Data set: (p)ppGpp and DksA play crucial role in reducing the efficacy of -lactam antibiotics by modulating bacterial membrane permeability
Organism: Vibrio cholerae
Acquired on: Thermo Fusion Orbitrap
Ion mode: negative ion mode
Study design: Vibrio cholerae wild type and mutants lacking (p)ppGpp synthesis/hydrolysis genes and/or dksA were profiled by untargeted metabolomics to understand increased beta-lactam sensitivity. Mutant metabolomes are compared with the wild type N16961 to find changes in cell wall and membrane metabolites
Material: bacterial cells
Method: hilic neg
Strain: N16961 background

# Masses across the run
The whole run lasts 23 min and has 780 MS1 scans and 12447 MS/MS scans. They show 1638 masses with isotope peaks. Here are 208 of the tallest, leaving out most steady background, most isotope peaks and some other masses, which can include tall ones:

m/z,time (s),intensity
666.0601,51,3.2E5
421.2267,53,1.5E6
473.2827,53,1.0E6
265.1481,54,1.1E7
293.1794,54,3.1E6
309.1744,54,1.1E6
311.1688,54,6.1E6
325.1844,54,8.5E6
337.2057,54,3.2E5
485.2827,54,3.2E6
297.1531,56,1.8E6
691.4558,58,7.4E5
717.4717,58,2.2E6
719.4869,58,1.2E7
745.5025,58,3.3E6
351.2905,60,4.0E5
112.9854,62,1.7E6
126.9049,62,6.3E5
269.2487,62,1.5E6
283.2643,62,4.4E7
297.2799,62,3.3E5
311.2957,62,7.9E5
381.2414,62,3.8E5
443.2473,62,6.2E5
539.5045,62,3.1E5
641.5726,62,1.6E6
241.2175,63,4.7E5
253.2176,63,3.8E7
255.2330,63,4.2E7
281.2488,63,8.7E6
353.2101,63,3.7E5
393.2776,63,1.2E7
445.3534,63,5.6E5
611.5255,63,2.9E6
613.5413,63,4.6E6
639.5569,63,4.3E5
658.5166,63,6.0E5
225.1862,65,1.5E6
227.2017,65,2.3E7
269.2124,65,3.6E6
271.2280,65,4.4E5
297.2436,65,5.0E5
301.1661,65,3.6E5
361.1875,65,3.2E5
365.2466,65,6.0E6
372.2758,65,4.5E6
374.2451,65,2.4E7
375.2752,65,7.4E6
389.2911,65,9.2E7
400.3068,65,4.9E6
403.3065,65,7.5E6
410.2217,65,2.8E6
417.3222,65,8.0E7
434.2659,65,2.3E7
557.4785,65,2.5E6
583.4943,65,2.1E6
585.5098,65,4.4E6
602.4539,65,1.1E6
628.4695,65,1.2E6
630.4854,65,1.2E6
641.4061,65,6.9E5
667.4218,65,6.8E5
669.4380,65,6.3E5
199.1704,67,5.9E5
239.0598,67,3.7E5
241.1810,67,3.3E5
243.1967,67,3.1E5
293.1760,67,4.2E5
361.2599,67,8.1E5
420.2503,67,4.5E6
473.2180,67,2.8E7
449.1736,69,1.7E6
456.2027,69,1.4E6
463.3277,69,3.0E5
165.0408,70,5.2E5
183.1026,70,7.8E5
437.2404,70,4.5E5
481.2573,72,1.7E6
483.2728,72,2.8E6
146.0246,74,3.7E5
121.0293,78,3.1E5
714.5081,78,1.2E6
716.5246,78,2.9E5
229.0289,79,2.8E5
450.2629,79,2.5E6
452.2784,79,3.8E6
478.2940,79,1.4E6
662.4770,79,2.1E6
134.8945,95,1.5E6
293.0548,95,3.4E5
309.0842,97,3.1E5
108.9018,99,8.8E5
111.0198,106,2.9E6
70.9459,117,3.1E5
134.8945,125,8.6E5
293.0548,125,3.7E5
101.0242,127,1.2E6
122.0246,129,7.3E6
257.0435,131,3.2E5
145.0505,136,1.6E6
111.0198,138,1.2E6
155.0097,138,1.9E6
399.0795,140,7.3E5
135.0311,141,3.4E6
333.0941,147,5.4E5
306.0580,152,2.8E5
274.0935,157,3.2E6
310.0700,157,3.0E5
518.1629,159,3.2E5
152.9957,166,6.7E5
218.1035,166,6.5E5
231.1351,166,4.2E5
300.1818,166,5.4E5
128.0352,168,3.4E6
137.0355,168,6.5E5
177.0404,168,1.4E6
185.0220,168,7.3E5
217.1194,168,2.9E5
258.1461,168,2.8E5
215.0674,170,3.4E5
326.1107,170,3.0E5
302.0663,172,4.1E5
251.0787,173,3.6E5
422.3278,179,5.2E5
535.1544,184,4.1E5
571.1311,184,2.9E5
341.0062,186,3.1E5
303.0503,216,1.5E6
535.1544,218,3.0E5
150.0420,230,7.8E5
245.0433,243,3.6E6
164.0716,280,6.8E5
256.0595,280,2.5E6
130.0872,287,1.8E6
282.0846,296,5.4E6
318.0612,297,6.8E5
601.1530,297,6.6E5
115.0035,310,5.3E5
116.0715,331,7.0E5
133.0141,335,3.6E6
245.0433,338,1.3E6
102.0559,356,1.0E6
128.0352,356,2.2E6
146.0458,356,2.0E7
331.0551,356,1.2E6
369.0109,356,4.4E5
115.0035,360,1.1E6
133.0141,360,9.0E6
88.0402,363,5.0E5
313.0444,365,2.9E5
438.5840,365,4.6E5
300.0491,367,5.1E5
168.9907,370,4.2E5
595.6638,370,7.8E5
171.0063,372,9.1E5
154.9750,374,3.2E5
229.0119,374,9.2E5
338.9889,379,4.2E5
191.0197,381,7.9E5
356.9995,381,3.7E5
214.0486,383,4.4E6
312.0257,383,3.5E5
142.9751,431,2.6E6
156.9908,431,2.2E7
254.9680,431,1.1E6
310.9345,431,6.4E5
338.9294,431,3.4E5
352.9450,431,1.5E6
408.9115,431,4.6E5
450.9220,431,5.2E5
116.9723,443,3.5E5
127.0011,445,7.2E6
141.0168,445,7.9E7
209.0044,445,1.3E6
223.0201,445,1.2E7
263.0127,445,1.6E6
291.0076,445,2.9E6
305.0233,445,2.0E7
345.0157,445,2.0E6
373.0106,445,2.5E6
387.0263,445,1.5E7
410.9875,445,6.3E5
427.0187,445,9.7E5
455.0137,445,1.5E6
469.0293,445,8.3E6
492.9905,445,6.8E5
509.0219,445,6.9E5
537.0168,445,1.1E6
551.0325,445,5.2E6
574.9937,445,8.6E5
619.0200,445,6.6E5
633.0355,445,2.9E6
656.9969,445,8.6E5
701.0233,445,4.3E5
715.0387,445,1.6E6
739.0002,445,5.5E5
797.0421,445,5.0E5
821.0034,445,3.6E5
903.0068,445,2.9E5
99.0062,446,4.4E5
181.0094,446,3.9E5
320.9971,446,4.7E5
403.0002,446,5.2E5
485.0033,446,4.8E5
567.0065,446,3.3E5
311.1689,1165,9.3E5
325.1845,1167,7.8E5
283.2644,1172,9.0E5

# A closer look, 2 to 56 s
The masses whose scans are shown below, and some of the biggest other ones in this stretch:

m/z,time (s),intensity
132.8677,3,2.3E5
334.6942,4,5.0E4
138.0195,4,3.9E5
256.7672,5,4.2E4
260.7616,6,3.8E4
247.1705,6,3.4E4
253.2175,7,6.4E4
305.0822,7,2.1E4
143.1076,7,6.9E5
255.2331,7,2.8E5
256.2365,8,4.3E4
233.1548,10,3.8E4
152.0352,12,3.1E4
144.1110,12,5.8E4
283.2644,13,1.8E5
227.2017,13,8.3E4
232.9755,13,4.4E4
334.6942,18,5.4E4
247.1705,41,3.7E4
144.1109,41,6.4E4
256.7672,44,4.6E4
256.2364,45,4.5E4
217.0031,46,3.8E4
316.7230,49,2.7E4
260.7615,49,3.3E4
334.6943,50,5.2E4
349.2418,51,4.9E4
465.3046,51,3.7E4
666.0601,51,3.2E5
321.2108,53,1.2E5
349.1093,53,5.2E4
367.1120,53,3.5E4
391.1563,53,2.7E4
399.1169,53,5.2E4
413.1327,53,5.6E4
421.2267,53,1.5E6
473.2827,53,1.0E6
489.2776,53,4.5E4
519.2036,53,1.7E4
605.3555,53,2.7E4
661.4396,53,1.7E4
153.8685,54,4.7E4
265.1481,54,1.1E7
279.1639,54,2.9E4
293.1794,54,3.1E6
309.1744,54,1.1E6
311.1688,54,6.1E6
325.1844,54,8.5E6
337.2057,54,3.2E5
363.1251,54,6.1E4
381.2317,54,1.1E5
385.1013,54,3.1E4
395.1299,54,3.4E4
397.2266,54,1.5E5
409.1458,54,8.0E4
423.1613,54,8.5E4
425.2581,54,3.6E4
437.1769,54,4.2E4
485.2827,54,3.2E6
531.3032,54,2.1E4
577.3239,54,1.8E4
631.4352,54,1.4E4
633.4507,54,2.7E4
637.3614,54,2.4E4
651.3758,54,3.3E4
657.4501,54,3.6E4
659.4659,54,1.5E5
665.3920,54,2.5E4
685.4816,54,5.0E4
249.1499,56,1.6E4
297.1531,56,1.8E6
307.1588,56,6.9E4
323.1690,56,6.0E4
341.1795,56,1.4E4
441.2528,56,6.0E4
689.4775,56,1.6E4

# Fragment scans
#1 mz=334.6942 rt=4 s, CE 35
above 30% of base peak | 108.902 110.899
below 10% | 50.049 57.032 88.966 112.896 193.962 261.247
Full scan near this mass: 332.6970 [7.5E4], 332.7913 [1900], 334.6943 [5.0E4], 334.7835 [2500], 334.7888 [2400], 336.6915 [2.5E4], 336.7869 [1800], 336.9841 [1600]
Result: Reads as inorganic or metal-containing ion.

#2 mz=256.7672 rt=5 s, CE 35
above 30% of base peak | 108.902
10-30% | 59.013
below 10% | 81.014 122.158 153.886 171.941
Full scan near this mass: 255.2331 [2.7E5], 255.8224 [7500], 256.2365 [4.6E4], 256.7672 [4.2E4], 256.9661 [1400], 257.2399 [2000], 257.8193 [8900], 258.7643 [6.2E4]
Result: Reads as inorganic or metal-containing ion. A better scan would help confirm this. The spectrum may be mixed.

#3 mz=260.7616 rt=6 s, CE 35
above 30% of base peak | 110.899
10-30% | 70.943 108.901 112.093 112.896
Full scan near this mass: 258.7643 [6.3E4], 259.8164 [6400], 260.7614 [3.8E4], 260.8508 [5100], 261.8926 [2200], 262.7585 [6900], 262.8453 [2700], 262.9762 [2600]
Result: Reads as inorganic or metal-containing ion. A better scan would help confirm this.

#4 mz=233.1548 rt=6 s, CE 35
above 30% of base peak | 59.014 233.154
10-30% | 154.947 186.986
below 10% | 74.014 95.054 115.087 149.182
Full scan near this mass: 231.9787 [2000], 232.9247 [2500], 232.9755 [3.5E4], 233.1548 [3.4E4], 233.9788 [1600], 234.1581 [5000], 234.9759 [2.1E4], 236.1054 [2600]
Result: Ion formula C15H21O2-; adduct and structure open.
Annotated peaks:
59.014 = C2H3O2-
233.154 = C15H21O2- precursor

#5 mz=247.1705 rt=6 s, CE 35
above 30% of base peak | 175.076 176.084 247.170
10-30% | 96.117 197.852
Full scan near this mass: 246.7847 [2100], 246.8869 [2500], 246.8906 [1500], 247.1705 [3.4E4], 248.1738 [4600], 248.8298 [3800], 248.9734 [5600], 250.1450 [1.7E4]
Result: Likely formula C16H24O2 ([M-H]-, ion C16H23O2-).
Annotated peaks:
175.076 = C11H11O2- (loss of C5H12)
176.084 = C11H12O2-•
247.170 = C16H23O2- precursor
Ranked candidates for C16H24O2 [M-H]-:
2,5-bis(2-methylbutan-2-yl)cyclohexa-2,5-diene-1,4-dione, CCC(C)(C)C1=CC(=O)C(C(C)(C)CC)=CC1=O 0.18
Cc1cc(C(C)(C)CC(C)(C)C)cc(C=O)c1O 0.05
2,5-dipentylcyclohexa-2,5-diene-1,4-dione, CCCCCC1=CC(=O)C(CCCCC)=CC1=O 0.04
other 0.73

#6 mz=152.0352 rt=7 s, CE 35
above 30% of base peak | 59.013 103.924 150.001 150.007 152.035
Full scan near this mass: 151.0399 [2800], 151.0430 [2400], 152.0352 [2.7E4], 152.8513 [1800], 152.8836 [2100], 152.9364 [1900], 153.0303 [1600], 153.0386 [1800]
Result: Likely formula C7H7NO3 ([M-H]-, ion C7H6NO3-).

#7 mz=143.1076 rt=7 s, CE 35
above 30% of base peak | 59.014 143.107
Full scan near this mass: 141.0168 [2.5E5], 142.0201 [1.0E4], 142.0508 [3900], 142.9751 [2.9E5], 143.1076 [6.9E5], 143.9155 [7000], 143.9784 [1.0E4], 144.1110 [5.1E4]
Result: Likely formula C8H16O2 ([M-H]-, ion C8H15O2-).
Annotated peaks:
59.014 = C2H3O2- (loss of C6H12)
143.107 = C8H15O2- precursor
Ranked candidates for C8H16O2 [M-H]-:
Hexyl acetate, CCCCCCOC(C)=O 0.25
other 0.75

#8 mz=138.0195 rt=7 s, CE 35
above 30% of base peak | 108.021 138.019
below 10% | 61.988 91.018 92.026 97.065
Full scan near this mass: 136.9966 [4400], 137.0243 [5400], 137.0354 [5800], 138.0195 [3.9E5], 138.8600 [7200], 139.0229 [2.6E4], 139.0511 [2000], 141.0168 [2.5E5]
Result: Likely formula C6H5NO3 ([M-H]-, ion C6H4NO3-).

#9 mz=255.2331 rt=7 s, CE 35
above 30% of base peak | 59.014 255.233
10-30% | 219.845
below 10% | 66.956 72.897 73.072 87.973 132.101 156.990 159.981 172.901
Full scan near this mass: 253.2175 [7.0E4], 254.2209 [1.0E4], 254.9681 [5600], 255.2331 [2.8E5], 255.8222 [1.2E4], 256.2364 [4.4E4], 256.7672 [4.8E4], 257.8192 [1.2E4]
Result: Likely formula C16H32O2 ([M-H]-, ion C16H31O2-). A better scan would help confirm this.
Annotated peaks:
59.014 = C2H3O2-
255.233 = C16H31O2- precursor

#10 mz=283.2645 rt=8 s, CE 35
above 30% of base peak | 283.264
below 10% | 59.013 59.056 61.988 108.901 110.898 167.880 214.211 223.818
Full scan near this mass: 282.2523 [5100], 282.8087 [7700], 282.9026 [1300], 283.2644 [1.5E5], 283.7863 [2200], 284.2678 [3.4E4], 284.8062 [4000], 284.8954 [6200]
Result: Best ion formula, uncertain: C18H35O2-.

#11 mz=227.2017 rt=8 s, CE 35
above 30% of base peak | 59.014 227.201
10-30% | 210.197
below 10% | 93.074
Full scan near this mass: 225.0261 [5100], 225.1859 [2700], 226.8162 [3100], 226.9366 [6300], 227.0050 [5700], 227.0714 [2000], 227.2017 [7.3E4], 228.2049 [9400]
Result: Likely formula C14H28O2 ([M-H]-, ion C14H27O2-).
Annotated peaks:
59.014 = C2H3O2-
227.201 = C14H27O2- precursor
Ranked candidates for C14H28O2 [M-H]-:
Dodecyl acetate, CCCCCCCCCCCCOC(C)=O 0.25
dodecan-6-yl acetate, CCCCCCC(CCCCC)OC(C)=O 0.04
10-methylundecyl acetate, CC(=O)OCCCCCCCCCC(C)C 0.04
other 0.67

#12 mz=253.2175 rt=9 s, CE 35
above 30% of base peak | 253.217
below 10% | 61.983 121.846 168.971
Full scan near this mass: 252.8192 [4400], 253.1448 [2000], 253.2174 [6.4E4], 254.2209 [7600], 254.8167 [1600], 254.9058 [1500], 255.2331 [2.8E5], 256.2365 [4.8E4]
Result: Best ion formula, uncertain: C16H29O2-.

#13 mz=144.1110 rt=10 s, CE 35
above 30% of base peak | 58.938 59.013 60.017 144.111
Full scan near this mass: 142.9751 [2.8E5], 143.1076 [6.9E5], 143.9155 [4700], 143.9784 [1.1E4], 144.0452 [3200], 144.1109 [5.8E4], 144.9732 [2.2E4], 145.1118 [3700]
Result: Likely formula C8H16O2 ([M-H]-, ion C8H15O2-). The selected precursor is its M+1 isotope peak.

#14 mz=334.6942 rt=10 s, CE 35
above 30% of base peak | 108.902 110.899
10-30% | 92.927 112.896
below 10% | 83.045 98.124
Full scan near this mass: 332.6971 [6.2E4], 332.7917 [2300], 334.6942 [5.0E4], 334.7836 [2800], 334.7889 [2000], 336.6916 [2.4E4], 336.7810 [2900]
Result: Reads as inorganic or metal-containing ion.

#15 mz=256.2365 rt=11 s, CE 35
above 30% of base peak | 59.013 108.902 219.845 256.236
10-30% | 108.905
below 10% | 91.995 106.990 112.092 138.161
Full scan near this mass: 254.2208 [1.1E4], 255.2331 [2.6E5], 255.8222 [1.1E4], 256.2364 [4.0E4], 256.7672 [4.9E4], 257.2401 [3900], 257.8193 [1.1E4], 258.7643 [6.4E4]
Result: Ion formula C16H31O2-; adduct and structure open. The selected precursor is its M+1 isotope peak. The spectrum may be mixed.

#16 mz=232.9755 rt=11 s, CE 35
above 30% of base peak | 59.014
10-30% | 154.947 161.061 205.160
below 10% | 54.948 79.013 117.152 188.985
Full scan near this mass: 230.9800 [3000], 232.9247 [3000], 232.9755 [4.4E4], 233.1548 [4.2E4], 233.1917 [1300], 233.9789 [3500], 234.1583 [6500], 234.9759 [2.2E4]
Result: Candidate ion formulas, none certain: C7H5O7S-, score 0.69. Top candidate: [M-H]- of C7H6O7S. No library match. The spectrum may be mixed.

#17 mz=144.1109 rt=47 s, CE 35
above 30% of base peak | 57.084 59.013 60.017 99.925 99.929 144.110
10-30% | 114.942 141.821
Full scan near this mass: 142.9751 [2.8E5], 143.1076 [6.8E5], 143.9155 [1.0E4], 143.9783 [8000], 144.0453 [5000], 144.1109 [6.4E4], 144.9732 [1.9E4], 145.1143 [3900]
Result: Ion formula C8H15O2-; adduct and structure open. The selected precursor is its M+1 isotope peak.

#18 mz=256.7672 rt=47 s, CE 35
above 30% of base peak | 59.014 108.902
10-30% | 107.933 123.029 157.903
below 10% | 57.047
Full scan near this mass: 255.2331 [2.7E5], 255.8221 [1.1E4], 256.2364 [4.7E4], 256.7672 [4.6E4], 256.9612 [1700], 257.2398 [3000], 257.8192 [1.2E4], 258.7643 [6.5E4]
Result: Reads as inorganic or metal-containing ion. A better scan would help confirm this. The spectrum may be mixed.

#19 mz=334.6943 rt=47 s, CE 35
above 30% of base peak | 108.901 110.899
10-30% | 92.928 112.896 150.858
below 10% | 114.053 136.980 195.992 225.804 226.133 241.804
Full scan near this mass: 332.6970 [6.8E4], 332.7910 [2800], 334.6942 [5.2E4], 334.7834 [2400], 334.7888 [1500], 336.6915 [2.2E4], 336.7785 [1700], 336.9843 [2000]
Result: Reads as inorganic or metal-containing ion.

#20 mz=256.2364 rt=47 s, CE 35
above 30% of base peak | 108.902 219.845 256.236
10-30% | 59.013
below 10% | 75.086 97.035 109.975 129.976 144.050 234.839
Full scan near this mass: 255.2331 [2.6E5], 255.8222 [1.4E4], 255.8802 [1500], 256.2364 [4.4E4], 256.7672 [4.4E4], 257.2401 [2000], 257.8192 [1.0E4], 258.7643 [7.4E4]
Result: Ion formula C16H31O2-; adduct and structure open. The selected precursor is its M+1 isotope peak. The spectrum may be mixed.

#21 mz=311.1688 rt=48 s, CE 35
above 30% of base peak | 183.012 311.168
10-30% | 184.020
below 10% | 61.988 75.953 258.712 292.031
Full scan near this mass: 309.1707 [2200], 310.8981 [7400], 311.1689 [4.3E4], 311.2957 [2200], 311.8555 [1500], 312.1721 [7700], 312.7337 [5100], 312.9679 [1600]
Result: Best ion formula, uncertain: C17H27O3S-.
Annotated peaks:
183.012 = C8H7O3S-
184.020 = C8H8O3S-•
311.168 = C17H27O3S- precursor

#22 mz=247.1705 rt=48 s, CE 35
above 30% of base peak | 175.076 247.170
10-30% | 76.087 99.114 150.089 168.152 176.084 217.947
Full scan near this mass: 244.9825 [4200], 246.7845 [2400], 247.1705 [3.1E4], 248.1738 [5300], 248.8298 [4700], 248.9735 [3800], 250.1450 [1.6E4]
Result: Ion formula C16H23O2-; adduct and structure open.
Annotated peaks:
175.076 = C11H11O2- (loss of C5H12)
176.084 = C11H12O2-•
247.170 = C16H23O2- precursor
Ranked candidates for C16H24O2 [M-H]-:
2,5-bis(2-methylbutan-2-yl)cyclohexa-2,5-diene-1,4-dione, CCC(C)(C)C1=CC(=O)C(C(C)(C)CC)=CC1=O 0.08
Cc1cc(C(C)(C)CC(C)(C)C)cc(C=O)c1O 0.05
other 0.87

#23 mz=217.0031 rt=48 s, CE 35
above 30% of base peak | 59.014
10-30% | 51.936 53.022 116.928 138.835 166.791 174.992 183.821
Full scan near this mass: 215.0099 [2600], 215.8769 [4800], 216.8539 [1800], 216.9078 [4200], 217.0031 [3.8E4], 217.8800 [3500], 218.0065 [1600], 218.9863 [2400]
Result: Neutral losses: C2H2O to 174.992. Candidate ion formulas, none certain: C4H11O6P2-, score 0.14. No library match.

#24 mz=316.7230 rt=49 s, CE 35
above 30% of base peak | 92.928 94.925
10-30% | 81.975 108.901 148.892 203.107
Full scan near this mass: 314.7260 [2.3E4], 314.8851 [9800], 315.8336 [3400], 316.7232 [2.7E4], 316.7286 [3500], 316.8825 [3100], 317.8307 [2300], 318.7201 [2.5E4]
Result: Reads as inorganic or metal-containing ion.

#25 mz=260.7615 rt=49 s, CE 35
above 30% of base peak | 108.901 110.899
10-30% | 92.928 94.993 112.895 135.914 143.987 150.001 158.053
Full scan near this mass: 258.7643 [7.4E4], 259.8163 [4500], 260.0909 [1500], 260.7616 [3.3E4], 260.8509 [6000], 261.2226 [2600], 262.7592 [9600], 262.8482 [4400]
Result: Reads as inorganic or metal-containing ion. A better scan would help confirm this.

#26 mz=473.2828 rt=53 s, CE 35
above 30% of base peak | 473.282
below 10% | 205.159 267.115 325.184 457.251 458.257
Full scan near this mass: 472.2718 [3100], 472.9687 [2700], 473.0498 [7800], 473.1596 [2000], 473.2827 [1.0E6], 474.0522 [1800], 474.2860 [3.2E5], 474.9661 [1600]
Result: Likely formula C28H43O4P ([M-H]-, ion C28H42O4P-).
Annotated peaks:
205.159 = C14H21O-
267.115 = C14H20O3P-
457.251 = C27H38O4P- (loss of CH4)
458.257 = C27H39O4P-•
473.282 = C28H42O4P- precursor
Ranked candidates for C28H43O4P [M-H]-:
bis(3,5-ditert-butyl-4-hydroxyphenyl)phosphinic acid, CC(C)(C)c1cc(P(=O)(O)c2cc(C(C)(C)C)c(O)c(C(C)(C)C)c2)cc(C(C)(C)C)c1O 0.12
bis(2,4-ditert-butylphenyl) hydrogen phosphate, CC(C)(C)c1ccc(OP(=O)(O)Oc2ccc(C(C)(C)C)cc2C(C)(C)C)c(C(C)(C)C)c1 0.07
bis(3,5-ditert-butylphenyl) hydrogen phosphate, CC(C)(C)c1cc(OP(=O)(O)Oc2cc(C(C)(C)C)cc(C(C)(C)C)c2)cc(C(C)(C)C)c1 0.03
other 0.78

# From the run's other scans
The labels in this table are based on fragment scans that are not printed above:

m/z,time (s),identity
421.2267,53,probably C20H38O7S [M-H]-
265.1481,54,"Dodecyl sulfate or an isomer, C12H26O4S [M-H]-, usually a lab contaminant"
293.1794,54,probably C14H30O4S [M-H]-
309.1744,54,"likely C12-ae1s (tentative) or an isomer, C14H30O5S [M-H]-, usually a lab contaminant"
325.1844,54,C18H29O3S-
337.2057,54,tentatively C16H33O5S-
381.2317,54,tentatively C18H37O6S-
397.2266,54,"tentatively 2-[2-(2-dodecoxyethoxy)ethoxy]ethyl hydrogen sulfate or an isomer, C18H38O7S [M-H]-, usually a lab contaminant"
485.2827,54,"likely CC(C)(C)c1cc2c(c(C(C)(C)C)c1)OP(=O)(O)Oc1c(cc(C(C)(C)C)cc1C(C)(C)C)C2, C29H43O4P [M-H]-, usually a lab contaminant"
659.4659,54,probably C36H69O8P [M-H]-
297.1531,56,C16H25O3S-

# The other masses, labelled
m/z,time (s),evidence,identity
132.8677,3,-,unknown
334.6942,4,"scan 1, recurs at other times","probably an inorganic or metal-containing ion (perhaps background, or a peak's tail)"
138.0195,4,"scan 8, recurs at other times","probably C6H5NO3 [M-H]- (perhaps background, or a peak's tail)"
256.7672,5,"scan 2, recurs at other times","probably an inorganic or metal-containing ion (perhaps background, or a peak's tail)"
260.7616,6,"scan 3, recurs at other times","probably an inorganic or metal-containing ion (perhaps background, or a peak's tail)"
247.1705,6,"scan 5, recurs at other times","probably C16H24O2 [M-H]- (perhaps background, or a peak's tail)"
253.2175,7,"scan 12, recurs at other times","tentatively C16H29O2- (perhaps background, or a peak's tail)"
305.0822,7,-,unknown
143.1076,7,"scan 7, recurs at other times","probably C8H16O2 [M-H]- (perhaps background, or a peak's tail)"
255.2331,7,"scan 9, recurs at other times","probably C16H32O2 [M-H]- (perhaps background, or a peak's tail)"
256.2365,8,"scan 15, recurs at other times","perhaps an isotope peak of C16H31O2- (perhaps background, or a peak's tail)"
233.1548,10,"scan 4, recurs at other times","C15H21O2- (perhaps background, or a peak's tail)"
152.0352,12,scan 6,probably C7H7NO3 [M-H]-
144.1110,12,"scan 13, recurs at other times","perhaps an isotope peak of C8H15O2- (perhaps background, or a peak's tail)"
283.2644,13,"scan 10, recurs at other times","tentatively C18H35O2- (perhaps background, or a peak's tail)"
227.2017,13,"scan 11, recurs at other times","probably C14H28O2 [M-H]- (perhaps background, or a peak's tail)"
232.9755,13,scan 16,unknown
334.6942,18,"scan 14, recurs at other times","probably an inorganic or metal-containing ion (perhaps background, or a peak's tail)"
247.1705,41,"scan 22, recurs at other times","C16H23O2- (perhaps background, or a peak's tail)"
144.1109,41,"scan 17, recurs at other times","perhaps an isotope peak of C8H15O2- (perhaps background, or a peak's tail)"
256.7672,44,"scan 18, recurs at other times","probably an inorganic or metal-containing ion (perhaps background, or a peak's tail)"
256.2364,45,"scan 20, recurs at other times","perhaps an isotope peak of C16H31O2- (perhaps background, or a peak's tail)"
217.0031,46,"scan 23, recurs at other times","unknown (perhaps background, or a peak's tail)"
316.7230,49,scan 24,probably an inorganic or metal-containing ion
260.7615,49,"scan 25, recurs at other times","probably an inorganic or metal-containing ion (perhaps background, or a peak's tail)"
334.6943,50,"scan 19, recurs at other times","probably an inorganic or metal-containing ion (perhaps background, or a peak's tail)"
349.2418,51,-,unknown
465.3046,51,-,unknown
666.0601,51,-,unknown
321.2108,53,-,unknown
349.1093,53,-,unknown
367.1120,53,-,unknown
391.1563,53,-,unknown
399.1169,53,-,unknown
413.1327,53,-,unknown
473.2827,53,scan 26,probably C28H43O4P [M-H]-
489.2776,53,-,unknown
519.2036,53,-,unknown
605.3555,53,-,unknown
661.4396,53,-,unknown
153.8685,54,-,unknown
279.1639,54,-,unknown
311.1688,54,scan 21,tentatively C17H27O3S-
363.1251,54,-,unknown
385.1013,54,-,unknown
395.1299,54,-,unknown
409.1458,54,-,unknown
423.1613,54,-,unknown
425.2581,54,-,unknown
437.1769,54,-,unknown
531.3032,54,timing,"probably [2M-H]- of the molecule that gives 265.1481 (Dodecyl sulfate or an isomer), usually a lab contaminant"
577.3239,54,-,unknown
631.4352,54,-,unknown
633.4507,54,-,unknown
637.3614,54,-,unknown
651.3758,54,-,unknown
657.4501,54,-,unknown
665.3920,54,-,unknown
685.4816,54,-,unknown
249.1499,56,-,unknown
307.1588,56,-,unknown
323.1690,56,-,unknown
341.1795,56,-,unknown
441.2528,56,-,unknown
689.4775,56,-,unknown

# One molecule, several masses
- At 54 s, 2 masses probably come from one molecule, Dodecyl sulfate or an isomer (C12H26O4S), usually a lab contaminant: 265.1481 [M-H]- and 531.3032 [2M-H]-.